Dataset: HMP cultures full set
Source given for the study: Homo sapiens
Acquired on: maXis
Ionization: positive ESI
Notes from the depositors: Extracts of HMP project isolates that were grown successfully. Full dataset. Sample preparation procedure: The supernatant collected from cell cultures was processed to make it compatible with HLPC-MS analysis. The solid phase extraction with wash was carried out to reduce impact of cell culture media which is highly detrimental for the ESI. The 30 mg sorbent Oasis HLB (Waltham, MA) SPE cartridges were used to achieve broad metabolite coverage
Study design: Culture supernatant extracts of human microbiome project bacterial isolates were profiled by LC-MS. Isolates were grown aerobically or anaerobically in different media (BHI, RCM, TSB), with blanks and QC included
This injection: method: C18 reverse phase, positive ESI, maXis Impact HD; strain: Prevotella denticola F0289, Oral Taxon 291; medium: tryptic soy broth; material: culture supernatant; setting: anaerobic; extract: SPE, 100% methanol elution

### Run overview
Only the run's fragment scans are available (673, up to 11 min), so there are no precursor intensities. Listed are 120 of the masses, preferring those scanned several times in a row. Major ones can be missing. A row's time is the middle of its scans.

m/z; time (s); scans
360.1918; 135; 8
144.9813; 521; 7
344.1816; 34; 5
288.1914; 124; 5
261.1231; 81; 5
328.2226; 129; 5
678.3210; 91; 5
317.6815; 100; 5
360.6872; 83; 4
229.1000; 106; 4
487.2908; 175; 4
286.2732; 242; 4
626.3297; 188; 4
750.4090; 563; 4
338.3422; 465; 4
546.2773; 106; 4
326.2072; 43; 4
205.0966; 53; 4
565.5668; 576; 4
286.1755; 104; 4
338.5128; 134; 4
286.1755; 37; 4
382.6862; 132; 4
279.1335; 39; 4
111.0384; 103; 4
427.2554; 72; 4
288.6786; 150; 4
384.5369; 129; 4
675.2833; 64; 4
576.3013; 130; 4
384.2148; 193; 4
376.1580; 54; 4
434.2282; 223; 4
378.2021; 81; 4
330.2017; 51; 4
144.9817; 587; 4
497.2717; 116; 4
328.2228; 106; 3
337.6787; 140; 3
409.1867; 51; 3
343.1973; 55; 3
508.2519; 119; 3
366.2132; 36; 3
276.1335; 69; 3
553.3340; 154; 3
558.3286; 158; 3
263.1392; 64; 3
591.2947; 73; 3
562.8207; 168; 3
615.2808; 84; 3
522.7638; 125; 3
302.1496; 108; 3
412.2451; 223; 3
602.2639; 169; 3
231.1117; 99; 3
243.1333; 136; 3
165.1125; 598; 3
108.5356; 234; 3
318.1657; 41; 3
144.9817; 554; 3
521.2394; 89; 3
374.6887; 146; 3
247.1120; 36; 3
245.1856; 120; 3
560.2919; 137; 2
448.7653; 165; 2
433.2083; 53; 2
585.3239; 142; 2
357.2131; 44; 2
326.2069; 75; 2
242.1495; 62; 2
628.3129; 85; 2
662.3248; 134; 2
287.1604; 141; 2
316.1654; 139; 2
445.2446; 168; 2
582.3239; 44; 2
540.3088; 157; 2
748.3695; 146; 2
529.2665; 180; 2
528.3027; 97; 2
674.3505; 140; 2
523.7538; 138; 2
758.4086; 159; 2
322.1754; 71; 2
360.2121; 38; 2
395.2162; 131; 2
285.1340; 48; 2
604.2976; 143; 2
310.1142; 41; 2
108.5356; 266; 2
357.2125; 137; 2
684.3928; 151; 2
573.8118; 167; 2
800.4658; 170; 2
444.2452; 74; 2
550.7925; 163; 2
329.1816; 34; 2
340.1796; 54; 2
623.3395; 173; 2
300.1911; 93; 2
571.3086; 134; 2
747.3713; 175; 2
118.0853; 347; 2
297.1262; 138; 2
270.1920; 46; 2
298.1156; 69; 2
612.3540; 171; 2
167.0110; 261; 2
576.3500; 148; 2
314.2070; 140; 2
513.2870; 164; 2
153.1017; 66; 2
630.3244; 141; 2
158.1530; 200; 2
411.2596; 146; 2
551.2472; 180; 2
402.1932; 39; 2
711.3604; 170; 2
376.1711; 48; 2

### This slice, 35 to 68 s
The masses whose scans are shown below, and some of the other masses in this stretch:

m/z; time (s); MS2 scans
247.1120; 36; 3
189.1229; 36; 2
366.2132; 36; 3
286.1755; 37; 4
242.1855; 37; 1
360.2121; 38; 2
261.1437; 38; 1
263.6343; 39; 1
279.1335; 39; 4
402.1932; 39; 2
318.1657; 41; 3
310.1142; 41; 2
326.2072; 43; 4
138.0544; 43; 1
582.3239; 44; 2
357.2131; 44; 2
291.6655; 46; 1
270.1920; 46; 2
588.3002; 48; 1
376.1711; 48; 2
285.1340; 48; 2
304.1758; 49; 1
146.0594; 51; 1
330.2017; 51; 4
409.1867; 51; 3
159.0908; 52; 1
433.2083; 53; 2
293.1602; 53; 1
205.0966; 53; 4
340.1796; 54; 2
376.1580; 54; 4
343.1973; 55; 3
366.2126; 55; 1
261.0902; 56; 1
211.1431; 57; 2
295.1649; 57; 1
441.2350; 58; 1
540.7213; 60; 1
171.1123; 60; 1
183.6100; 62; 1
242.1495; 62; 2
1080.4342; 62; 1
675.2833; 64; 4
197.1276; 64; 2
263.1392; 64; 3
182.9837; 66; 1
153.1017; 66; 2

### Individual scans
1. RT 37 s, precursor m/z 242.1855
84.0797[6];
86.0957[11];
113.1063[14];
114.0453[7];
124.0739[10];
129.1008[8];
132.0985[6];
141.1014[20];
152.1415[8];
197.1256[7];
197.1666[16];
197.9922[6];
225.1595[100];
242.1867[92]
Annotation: Likely formula C12H23N3O2 ([M+H]+, ion C12H24N3O2+). Estimated probability 0.70.
Peak formulas, by exact mass: m/z 84.0797 C5H10N+; m/z 86.0957 C5H12N+; m/z 113.1063 C6H13N2+; m/z 129.1008 C6H13N2O+; m/z 141.1014 C7H13N2O+; m/z 225.1595 C12H21N2O2+; m/z 242.1867 C12H24N3O2+ precursor
Candidates for C12H23N3O2 [M+H]+, with the chance of each: 3-(4-aminobutyl)-6-(2-methylpropyl)piperazine-2,5-dione, CC(C)CC1NC(=O)C(CCCCN)NC1=O 0.40; 3-(4-aminobutyl)-6-[(2S)-butan-2-yl]piperazine-2,5-dione, CCC(C)C1NC(=O)C(CCCCN)NC1=O (in silico) 0.10; other 0.50

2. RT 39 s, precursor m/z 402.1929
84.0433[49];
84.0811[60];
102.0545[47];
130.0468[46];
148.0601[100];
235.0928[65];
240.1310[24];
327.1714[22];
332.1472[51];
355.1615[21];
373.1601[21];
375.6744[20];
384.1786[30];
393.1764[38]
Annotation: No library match. No confident formula. By mass alone: 102.0545 C4H8NO2+, 84.0811 C5H10N+. Commonly read as 84.0811 (lysine or pipecolate immonium), though other structures fit.

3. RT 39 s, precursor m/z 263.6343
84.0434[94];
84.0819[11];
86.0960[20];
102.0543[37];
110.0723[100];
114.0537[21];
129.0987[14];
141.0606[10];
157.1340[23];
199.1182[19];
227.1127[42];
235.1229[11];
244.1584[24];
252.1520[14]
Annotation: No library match. No confident formula.

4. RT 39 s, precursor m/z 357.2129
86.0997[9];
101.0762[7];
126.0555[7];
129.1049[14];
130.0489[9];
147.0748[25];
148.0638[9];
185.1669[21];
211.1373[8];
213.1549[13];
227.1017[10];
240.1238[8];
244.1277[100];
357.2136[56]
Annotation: Tentatively Ile-Pro-Gln, CCC(C)C(N)C(=O)N1CCCC1C(=O)NC(CCC(N)=O)C(=O)O or a related isomer (C16H28N4O5, [M+H]+). This scan alone may not settle the call. Estimated probability 0.52.
Peak formulas, by exact mass: m/z 126.0555 C6H8NO2+; m/z 130.0489 C5H8NO3+; m/z 147.0748 C5H11N2O3+; m/z 227.1017 C10H15N2O4+; m/z 240.1238 C12H18NO4+; m/z 244.1277 C10H18N3O4+; m/z 357.2136 C16H29N4O5+ precursor
Candidates for C16H28N4O5 [M+H]+, with the chance of each: Ile-Pro-Gln, CCC(C)C(N)C(=O)N1CCCC1C(=O)NC(CCC(N)=O)C(=O)O 0.31; Leu-Pro-Gln, CC(C)CC(N)C(=O)N1CCCC1C(=O)NC(CCC(N)=O)C(=O)O 0.16; other 0.53

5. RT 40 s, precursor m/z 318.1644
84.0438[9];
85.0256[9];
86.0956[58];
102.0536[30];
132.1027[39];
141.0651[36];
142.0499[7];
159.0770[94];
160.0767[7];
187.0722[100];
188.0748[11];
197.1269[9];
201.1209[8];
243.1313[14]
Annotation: Tentatively Gly-Glu-Leu, CC(C)CC(NC(=O)C(CCC(=O)O)NC(=O)CN)C(=O)O or a related isomer (C13H23N3O6, [M+H]+). Estimated probability 0.51.
Peak formulas, by exact mass: m/z 84.0438 C4H6NO+; m/z 86.0956 C5H12N+; m/z 102.0536 C4H8NO2+; m/z 132.1027 C6H14NO2+; m/z 141.0651 C6H9N2O2+; m/z 142.0499 C6H8NO3+; m/z 159.0770 C6H11N2O3+; m/z 187.0722 C7H11N2O4+; m/z 197.1269 C10H17N2O2+; m/z 243.1313 C11H19N2O4+
Candidates for C13H23N3O6 [M+H]+, with the chance of each: Gly-Glu-Leu, CC(C)CC(NC(=O)C(CCC(=O)O)NC(=O)CN)C(=O)O 0.33; Gly-Glu-Ile, CCC(C)C(NC(=O)C(CCC(=O)O)NC(=O)CN)C(=O)O 0.09; other 0.58

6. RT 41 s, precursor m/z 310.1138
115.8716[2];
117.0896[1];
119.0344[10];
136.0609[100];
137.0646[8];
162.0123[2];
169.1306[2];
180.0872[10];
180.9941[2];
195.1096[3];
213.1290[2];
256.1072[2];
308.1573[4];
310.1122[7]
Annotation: Tentative composition C12H16N5O5+. Estimated probability 0.67.
Candidates for C12H15N5O5 [M+H]+, with the chance of each: CC(=O)OCC1OC(n2cnc3c(N)ncnc32)C(O)C1O 0.10; CC(=O)Nc1ncnc2c1ncn2C1OC(CO)C(O)C1O 0.03; other 0.87

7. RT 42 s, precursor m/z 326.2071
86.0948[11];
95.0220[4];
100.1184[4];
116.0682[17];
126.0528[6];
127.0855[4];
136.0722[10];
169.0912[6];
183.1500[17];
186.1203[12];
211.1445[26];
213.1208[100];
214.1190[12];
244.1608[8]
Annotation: The ion is C16H28N3O4+. This scan alone may not settle the call. Some main peaks are unassigned, so the spectrum may be mixed.

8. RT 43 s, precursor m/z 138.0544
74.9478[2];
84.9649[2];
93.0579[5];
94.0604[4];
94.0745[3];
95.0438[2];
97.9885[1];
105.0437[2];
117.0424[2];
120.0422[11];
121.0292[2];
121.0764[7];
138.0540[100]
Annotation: The ion is C7H8NO2+.

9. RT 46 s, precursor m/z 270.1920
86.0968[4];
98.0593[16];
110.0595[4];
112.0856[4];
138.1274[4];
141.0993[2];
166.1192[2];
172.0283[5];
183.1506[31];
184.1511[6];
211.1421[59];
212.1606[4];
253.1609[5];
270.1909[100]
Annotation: Tentatively cyclo(L-Leu-Arg), CC(C)CC1NC(=O)C(CCCNC(=N)N)NC1=O or a related isomer (C12H23N5O2, [M+H]+). Estimated probability 0.52.
Peak formulas, by exact mass: m/z 86.0968 C5H12N+; m/z 98.0593 C5H8NO+; m/z 110.0595 C6H8NO+; m/z 112.0856 C5H10N3+; m/z 138.1274 C9H16N+; m/z 270.1909 C12H24N5O2+ precursor
Candidates for C12H23N5O2 [M+H]+, with the chance of each: cyclo(L-Leu-Arg), CC(C)CC1NC(=O)C(CCCNC(=N)N)NC1=O 0.44; CCC(C)C1NC(=O)C(CCCNC(=N)N)NC1=O (in silico) 0.07; other 0.49

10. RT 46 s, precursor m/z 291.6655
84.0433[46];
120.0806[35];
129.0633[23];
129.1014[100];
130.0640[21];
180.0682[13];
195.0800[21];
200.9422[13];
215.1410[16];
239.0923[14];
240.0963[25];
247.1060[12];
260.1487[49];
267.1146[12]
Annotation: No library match. No confident formula.

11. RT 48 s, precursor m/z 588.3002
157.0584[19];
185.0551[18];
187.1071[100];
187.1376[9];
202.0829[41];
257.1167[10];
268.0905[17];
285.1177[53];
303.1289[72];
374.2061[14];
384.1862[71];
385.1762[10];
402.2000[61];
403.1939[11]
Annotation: Tentative composition C24H42N7O10+. Estimated probability 0.78.
Peak formulas, by exact mass: m/z 187.1071 C8H15N2O3+; m/z 257.1167 C16H17O3+; m/z 374.2061 C20H28N3O4+; m/z 385.1762 C21H25N2O5+

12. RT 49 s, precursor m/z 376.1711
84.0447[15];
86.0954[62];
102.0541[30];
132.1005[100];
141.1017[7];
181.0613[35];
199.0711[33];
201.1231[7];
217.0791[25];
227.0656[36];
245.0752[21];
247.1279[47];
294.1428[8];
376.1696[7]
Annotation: Tentatively Glu-Asp-Ile, CCC(C)C(NC(=O)C(CC(=O)O)NC(=O)C(N)CCC(=O)O)C(=O)O or a related isomer (C15H25N3O8, [M+H]+). Estimated probability 0.52.
Peak formulas, by exact mass: m/z 84.0447 C4H6NO+; m/z 86.0954 C5H12N+; m/z 102.0541 C4H8NO2+; m/z 132.1005 C6H14NO2+; m/z 141.1017 C7H13N2O+; m/z 181.0613 C8H9N2O3+; m/z 199.0711 C8H11N2O4+; m/z 201.1231 C9H17N2O3+; m/z 227.0656 C9H11N2O5+; m/z 245.0752 C9H13N2O6+; m/z 247.1279 C10H19N2O5+; m/z 294.1428 C14H20N3O4+; m/z 376.1696 C15H26N3O8+ precursor
Candidates for C15H25N3O8 [M+H]+, with the chance of each: Glu-Asp-Ile, CCC(C)C(NC(=O)C(CC(=O)O)NC(=O)C(N)CCC(=O)O)C(=O)O 0.28; Glu-Asp-Leu, CC(C)CC(NC(=O)C(CC(=O)O)NC(=O)C(N)CCC(=O)O)C(=O)O 0.05; other 0.67

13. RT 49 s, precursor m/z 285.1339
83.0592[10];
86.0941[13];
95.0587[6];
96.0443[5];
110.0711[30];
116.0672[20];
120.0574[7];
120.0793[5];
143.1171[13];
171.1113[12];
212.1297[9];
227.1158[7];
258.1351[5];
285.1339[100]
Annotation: Tentative composition C15H17N4O2+. This scan alone may not settle the call.

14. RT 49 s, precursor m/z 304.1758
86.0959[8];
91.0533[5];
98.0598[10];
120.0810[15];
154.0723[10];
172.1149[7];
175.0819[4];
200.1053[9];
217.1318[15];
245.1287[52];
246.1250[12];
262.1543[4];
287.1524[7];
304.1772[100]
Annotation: Likely N=C(N)NCCCC1NC(=O)C(Cc2ccccc2)NC1=O or a close isomer (C15H21N5O2, [M+H]+). Estimated probability 0.75. Class: Carboxylic acids and derivatives.
Peak formulas, by exact mass: m/z 86.0959 C5H12N+; m/z 91.0533 C7H7+; m/z 98.0598 C5H8NO+; m/z 120.0810 C8H10N+; m/z 154.0723 C5H8N5O+; m/z 217.1318 C13H17N2O+; m/z 245.1287 C14H17N2O2+; m/z 262.1543 C14H20N3O2+; m/z 304.1772 C15H22N5O2+ precursor

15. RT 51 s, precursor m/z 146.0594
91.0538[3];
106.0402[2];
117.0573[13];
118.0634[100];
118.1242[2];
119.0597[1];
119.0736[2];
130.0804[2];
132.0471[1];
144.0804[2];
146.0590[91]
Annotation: The ion is C9H8NO+. This scan alone may not settle the call.

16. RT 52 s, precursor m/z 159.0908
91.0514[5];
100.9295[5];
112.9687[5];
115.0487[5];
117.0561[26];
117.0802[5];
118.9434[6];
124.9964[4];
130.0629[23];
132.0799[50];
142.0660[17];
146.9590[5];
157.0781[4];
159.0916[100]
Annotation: Likely formula C10H10N2 ([M+H]+, ion C10H11N2+). This scan alone may not settle the call. Estimated probability 0.92.
Peak formulas, by exact mass: m/z 117.0561 C8H7N+•; m/z 132.0799 C9H10N+; m/z 142.0660 C10H8N+; m/z 159.0916 C10H11N2+ precursor

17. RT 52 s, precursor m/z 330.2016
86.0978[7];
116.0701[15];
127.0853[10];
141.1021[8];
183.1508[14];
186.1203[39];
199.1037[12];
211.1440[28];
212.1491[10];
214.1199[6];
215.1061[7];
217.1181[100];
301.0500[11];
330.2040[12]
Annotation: Likely formula C15H27N3O5 ([M+H]+, ion C15H28N3O5+). Estimated probability 0.75.
Peak formulas, by exact mass: m/z 116.0701 C5H10NO2+; m/z 127.0853 C6H11N2O+; m/z 141.1021 C7H13N2O+; m/z 211.1440 C11H19N2O2+; m/z 215.1061 C14H15O2+; m/z 217.1181 C9H17N2O4+; m/z 330.2040 C15H28N3O5+ precursor
Candidates for C15H27N3O5 [M+H]+, with the chance of each: Ile-Pro-Thr, CCC(C)C(N)C(=O)N1CCCC1C(=O)NC(C(=O)O)C(C)O 0.38; Leu-Pro-Thr, CC(C)CC(N)C(=O)N1CCCC1C(=O)NC(C(=O)O)C(C)O 0.09; other 0.53

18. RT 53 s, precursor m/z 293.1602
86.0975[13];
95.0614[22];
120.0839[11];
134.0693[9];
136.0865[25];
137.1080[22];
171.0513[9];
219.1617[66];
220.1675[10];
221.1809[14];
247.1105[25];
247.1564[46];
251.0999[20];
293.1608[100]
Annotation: Tentative composition C14H21N4O3+. This scan alone may not settle the call.

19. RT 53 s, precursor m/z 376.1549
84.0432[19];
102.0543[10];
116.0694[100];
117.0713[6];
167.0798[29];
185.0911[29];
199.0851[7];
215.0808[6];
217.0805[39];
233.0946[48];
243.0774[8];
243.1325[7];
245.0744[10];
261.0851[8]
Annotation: Likely formula C15H25N3O6S ([M+H]+, ion C15H26N3O6S+). Estimated probability 0.87. Class: Carboxylic acids and derivatives. This scan alone may not settle the call.
Peak formulas, by exact mass: m/z 84.0432 C4H6NO+; m/z 102.0543 C4H8NO2+; m/z 116.0694 C5H10NO2+; m/z 167.0798 C8H11N2O2+; m/z 185.0911 C8H13N2O3+; m/z 199.0851 C12H11N2O+; m/z 215.0808 C12H11N2O2+; m/z 217.0805 C8H13N2O5+; m/z 233.0946 C9H17N2O3S+; m/z 243.1325 C11H19N2O4+; m/z 261.0851 C13H13N2O4+
Candidates for C15H25N3O6S [M+H]+, with the chance of each: Glu-Met-Pro, CSCCC(NC(=O)C(N)CCC(=O)O)C(=O)N1CCCC1C(=O)O 0.39; other 0.61

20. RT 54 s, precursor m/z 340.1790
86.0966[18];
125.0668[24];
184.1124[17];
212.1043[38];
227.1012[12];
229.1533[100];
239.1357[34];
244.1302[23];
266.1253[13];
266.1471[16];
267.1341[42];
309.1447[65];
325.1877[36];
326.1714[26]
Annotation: Tentative composition C18H22N5O2+. This scan alone may not settle the call.

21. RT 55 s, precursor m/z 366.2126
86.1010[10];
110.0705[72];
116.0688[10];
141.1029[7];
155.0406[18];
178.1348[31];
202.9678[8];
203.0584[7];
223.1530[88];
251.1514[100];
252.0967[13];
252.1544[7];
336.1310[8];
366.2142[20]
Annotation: Tentatively CC(C)CC(NC(=O)C(N)Cc1cnc[nH]1)C(=O)N1CCCC1C(=O)O or a related isomer (C17H27N5O4, [M+H]+). Estimated probability 0.51.
Peak formulas, by exact mass: m/z 110.0705 C5H8N3+; m/z 141.1029 C7H13N2O+; m/z 178.1348 C12H18O+•; m/z 223.1530 C11H19N4O+; m/z 252.0967 C11H14N3O4+; m/z 366.2142 C17H28N5O4+ precursor
Candidates for C17H27N5O4 [M+H]+, with the chance of each: CC(C)CC(NC(=O)C(N)Cc1cnc[nH]1)C(=O)N1CCCC1C(=O)O 0.10; CCC(C)C(NC(=O)C(N)Cc1cnc[nH]1)C(=O)N1CCCC1C(=O)O 0.04; CC(C)CC(N)C(=O)NC(Cc1cnc[nH]1)C(=O)N1CCCC1C(=O)O 0.04; other 0.82

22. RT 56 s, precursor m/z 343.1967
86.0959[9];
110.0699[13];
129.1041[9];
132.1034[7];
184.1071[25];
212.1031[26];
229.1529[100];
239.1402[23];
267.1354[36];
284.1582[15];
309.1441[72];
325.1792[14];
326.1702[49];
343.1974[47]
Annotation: Tentative composition C15H27N4O5+. Estimated probability 0.77.
Peak formulas, by exact mass: m/z 86.0959 C5H12N+; m/z 110.0699 C5H8N3+; m/z 184.1071 C8H14N3O2+; m/z 212.1031 C9H14N3O3+; m/z 229.1529 C11H21N2O3+; m/z 284.1582 C13H22N3O4+; m/z 326.1702 C15H24N3O5+; m/z 343.1974 C15H27N4O5+ precursor

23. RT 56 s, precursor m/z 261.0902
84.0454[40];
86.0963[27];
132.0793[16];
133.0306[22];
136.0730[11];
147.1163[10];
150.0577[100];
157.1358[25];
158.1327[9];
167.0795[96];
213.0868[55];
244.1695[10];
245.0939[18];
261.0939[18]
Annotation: Likely formula C10H16N2O4S ([M+H]+, ion C10H17N2O4S+). Estimated probability 0.91. Class: Carboxylic acids and derivatives.
Peak formulas, by exact mass: m/z 84.0454 C4H6NO+; m/z 86.0963 C5H12N+; m/z 132.0793 C9H10N+; m/z 133.0306 C5H9O2S+; m/z 150.0577 C5H12NO2S+; m/z 213.0868 C9H13N2O4+
Candidates for C10H16N2O4S [M+H]+, with the chance of each: PyroGlu-Met, CSCCC(NC(=O)C1CCC(=O)N1)C(=O)O 0.23; other 0.77

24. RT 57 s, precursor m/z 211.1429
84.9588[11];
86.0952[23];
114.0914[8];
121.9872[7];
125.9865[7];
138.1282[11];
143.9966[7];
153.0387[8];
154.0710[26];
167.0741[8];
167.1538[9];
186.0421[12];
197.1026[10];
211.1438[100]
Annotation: Tentative composition C11H19N2O2+.

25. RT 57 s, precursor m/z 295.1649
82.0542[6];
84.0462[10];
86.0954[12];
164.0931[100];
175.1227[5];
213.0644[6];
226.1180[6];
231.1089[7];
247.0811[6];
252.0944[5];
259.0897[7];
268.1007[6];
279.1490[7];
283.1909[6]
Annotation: Likely formula C15H22N2O4 ([M+H]+, ion C15H23N2O4+). Estimated probability 0.71.
Peak formulas, by exact mass: m/z 86.0954 C5H12N+; m/z 164.0931 C9H12N2O+•; m/z 175.1227 C11H15N2+

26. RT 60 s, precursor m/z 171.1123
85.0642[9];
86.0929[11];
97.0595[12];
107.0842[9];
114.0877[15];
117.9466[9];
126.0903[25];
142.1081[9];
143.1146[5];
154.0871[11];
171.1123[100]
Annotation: [M+H]+ of C8H14N2O2; best candidate, uncertain: Levetiracetam, CCC(C(N)=O)N1CCCC1=O.

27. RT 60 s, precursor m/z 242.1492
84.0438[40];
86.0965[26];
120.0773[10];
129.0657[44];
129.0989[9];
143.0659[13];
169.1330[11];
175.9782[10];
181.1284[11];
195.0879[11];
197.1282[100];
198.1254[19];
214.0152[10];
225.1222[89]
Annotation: Tentatively CC(C)CC1NC(=O)C(CCC(N)=O)NC1=O or a related isomer (C11H19N3O3, [M+H]+). Estimated probability 0.59. Class: Carboxylic acids and derivatives.
Peak formulas, by exact mass: m/z 84.0438 C4H6NO+; m/z 86.0965 C5H12N+; m/z 120.0773 C3H10N3O2+; m/z 129.0657 C5H9N2O2+; m/z 169.1330 C9H17N2O+; m/z 195.0879 C10H13NO3+•; m/z 197.1282 C10H17N2O2+; m/z 225.1222 C11H17N2O3+

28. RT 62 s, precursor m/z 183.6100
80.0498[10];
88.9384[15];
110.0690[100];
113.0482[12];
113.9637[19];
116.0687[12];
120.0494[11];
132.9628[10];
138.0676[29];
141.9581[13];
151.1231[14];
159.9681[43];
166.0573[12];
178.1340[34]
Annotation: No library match. No confident formula.

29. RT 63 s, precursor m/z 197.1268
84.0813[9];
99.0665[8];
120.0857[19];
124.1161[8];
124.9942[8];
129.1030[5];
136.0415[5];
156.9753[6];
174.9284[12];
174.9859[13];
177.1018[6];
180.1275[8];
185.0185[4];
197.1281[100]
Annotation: Tentative composition C10H17N2O2+. This scan alone may not settle the call.

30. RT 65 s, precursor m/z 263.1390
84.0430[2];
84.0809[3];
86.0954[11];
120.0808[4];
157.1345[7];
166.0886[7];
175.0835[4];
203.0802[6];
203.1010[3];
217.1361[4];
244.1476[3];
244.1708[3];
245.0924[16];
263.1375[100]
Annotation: Tentative composition C14H19N2O3+.

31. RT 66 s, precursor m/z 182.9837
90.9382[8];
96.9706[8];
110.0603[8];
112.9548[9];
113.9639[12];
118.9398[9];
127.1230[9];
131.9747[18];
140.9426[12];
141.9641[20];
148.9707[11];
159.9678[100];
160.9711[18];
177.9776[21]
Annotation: Likely inorganic or metal-containing ion. This scan alone may not settle the call. Estimated probability 0.56.

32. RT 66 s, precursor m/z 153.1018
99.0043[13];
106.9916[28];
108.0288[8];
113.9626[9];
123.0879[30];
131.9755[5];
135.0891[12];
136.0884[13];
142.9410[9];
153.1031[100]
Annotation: Tentative composition C8H13N2O+.

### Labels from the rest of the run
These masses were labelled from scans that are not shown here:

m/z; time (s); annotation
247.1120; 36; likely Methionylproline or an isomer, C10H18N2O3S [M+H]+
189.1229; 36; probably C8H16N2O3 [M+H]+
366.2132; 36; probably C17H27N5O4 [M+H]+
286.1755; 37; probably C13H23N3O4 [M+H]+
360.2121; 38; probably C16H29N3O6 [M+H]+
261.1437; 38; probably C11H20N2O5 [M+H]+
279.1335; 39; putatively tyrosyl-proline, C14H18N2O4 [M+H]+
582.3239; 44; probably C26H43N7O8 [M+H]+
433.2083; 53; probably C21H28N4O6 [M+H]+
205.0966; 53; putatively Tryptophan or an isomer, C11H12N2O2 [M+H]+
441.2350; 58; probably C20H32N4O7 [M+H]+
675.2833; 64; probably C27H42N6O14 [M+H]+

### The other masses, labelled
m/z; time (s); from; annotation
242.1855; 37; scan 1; probably C12H23N3O2 [M+H]+
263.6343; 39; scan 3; unlabelled
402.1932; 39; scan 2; unlabelled
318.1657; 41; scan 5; tentatively Gly-Glu-Leu or an isomer, C13H23N3O6 [M+H]+
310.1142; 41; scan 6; tentatively C12H16N5O5+
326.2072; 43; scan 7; probably C16H28N3O4+ (the spectrum may be mixed)
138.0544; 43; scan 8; probably C7H8NO2+
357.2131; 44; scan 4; tentatively Ile-Pro-Gln or an isomer, C16H28N4O5 [M+H]+
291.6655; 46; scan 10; unlabelled
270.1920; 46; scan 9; tentatively cyclo(L-Leu-Arg) or an isomer, C12H23N5O2 [M+H]+
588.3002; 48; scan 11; tentatively C24H42N7O10+
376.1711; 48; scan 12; tentatively Glu-Asp-Ile or an isomer, C15H25N3O8 [M+H]+
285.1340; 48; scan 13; tentatively C15H17N4O2+
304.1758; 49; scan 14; likely N=C(N)NCCCC1NC(=O)C(Cc2ccccc2)NC1=O or an isomer, C15H21N5O2 [M+H]+
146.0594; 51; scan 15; probably C9H8NO+
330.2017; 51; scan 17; probably C15H27N3O5 [M+H]+
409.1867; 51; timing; probably [2M+H]+ of the molecule that gives 205.0966 (putatively Tryptophan or an isomer)
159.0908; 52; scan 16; probably C10H10N2 [M+H]+
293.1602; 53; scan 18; tentatively C14H21N4O3+
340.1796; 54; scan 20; tentatively C18H22N5O2+
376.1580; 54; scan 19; probably C15H25N3O6S [M+H]+
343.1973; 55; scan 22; tentatively C15H27N4O5+
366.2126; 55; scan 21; tentatively CC(C)CC(NC(=O)C(N)Cc1cnc[nH]1)C(=O)N1CCCC1C(=O)O or an isomer, C17H27N5O4 [M+H]+
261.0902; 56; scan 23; probably C10H16N2O4S [M+H]+
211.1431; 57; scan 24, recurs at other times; tentatively C11H19N2O2+ (perhaps background, or a peak's tail)
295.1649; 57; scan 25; probably C15H22N2O4 [M+H]+
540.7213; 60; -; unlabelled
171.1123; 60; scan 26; tentatively Levetiracetam, C8H14N2O2 [M+H]+
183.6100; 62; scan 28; unlabelled
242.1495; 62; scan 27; tentatively CC(C)CC1NC(=O)C(CCC(N)=O)NC1=O or an isomer, C11H19N3O3 [M+H]+
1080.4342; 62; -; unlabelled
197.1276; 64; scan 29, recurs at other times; tentatively C10H17N2O2+ (perhaps background, or a peak's tail)
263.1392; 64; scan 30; tentatively C14H19N2O3+
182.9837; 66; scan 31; probably an inorganic or metal-containing ion
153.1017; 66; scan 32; tentatively C8H13N2O+

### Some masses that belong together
- At 53 s, 2 masses probably come from one molecule, putatively Tryptophan or an isomer (C11H12N2O2): 205.0966 [M+H]+ and 409.1867 [2M+H]+.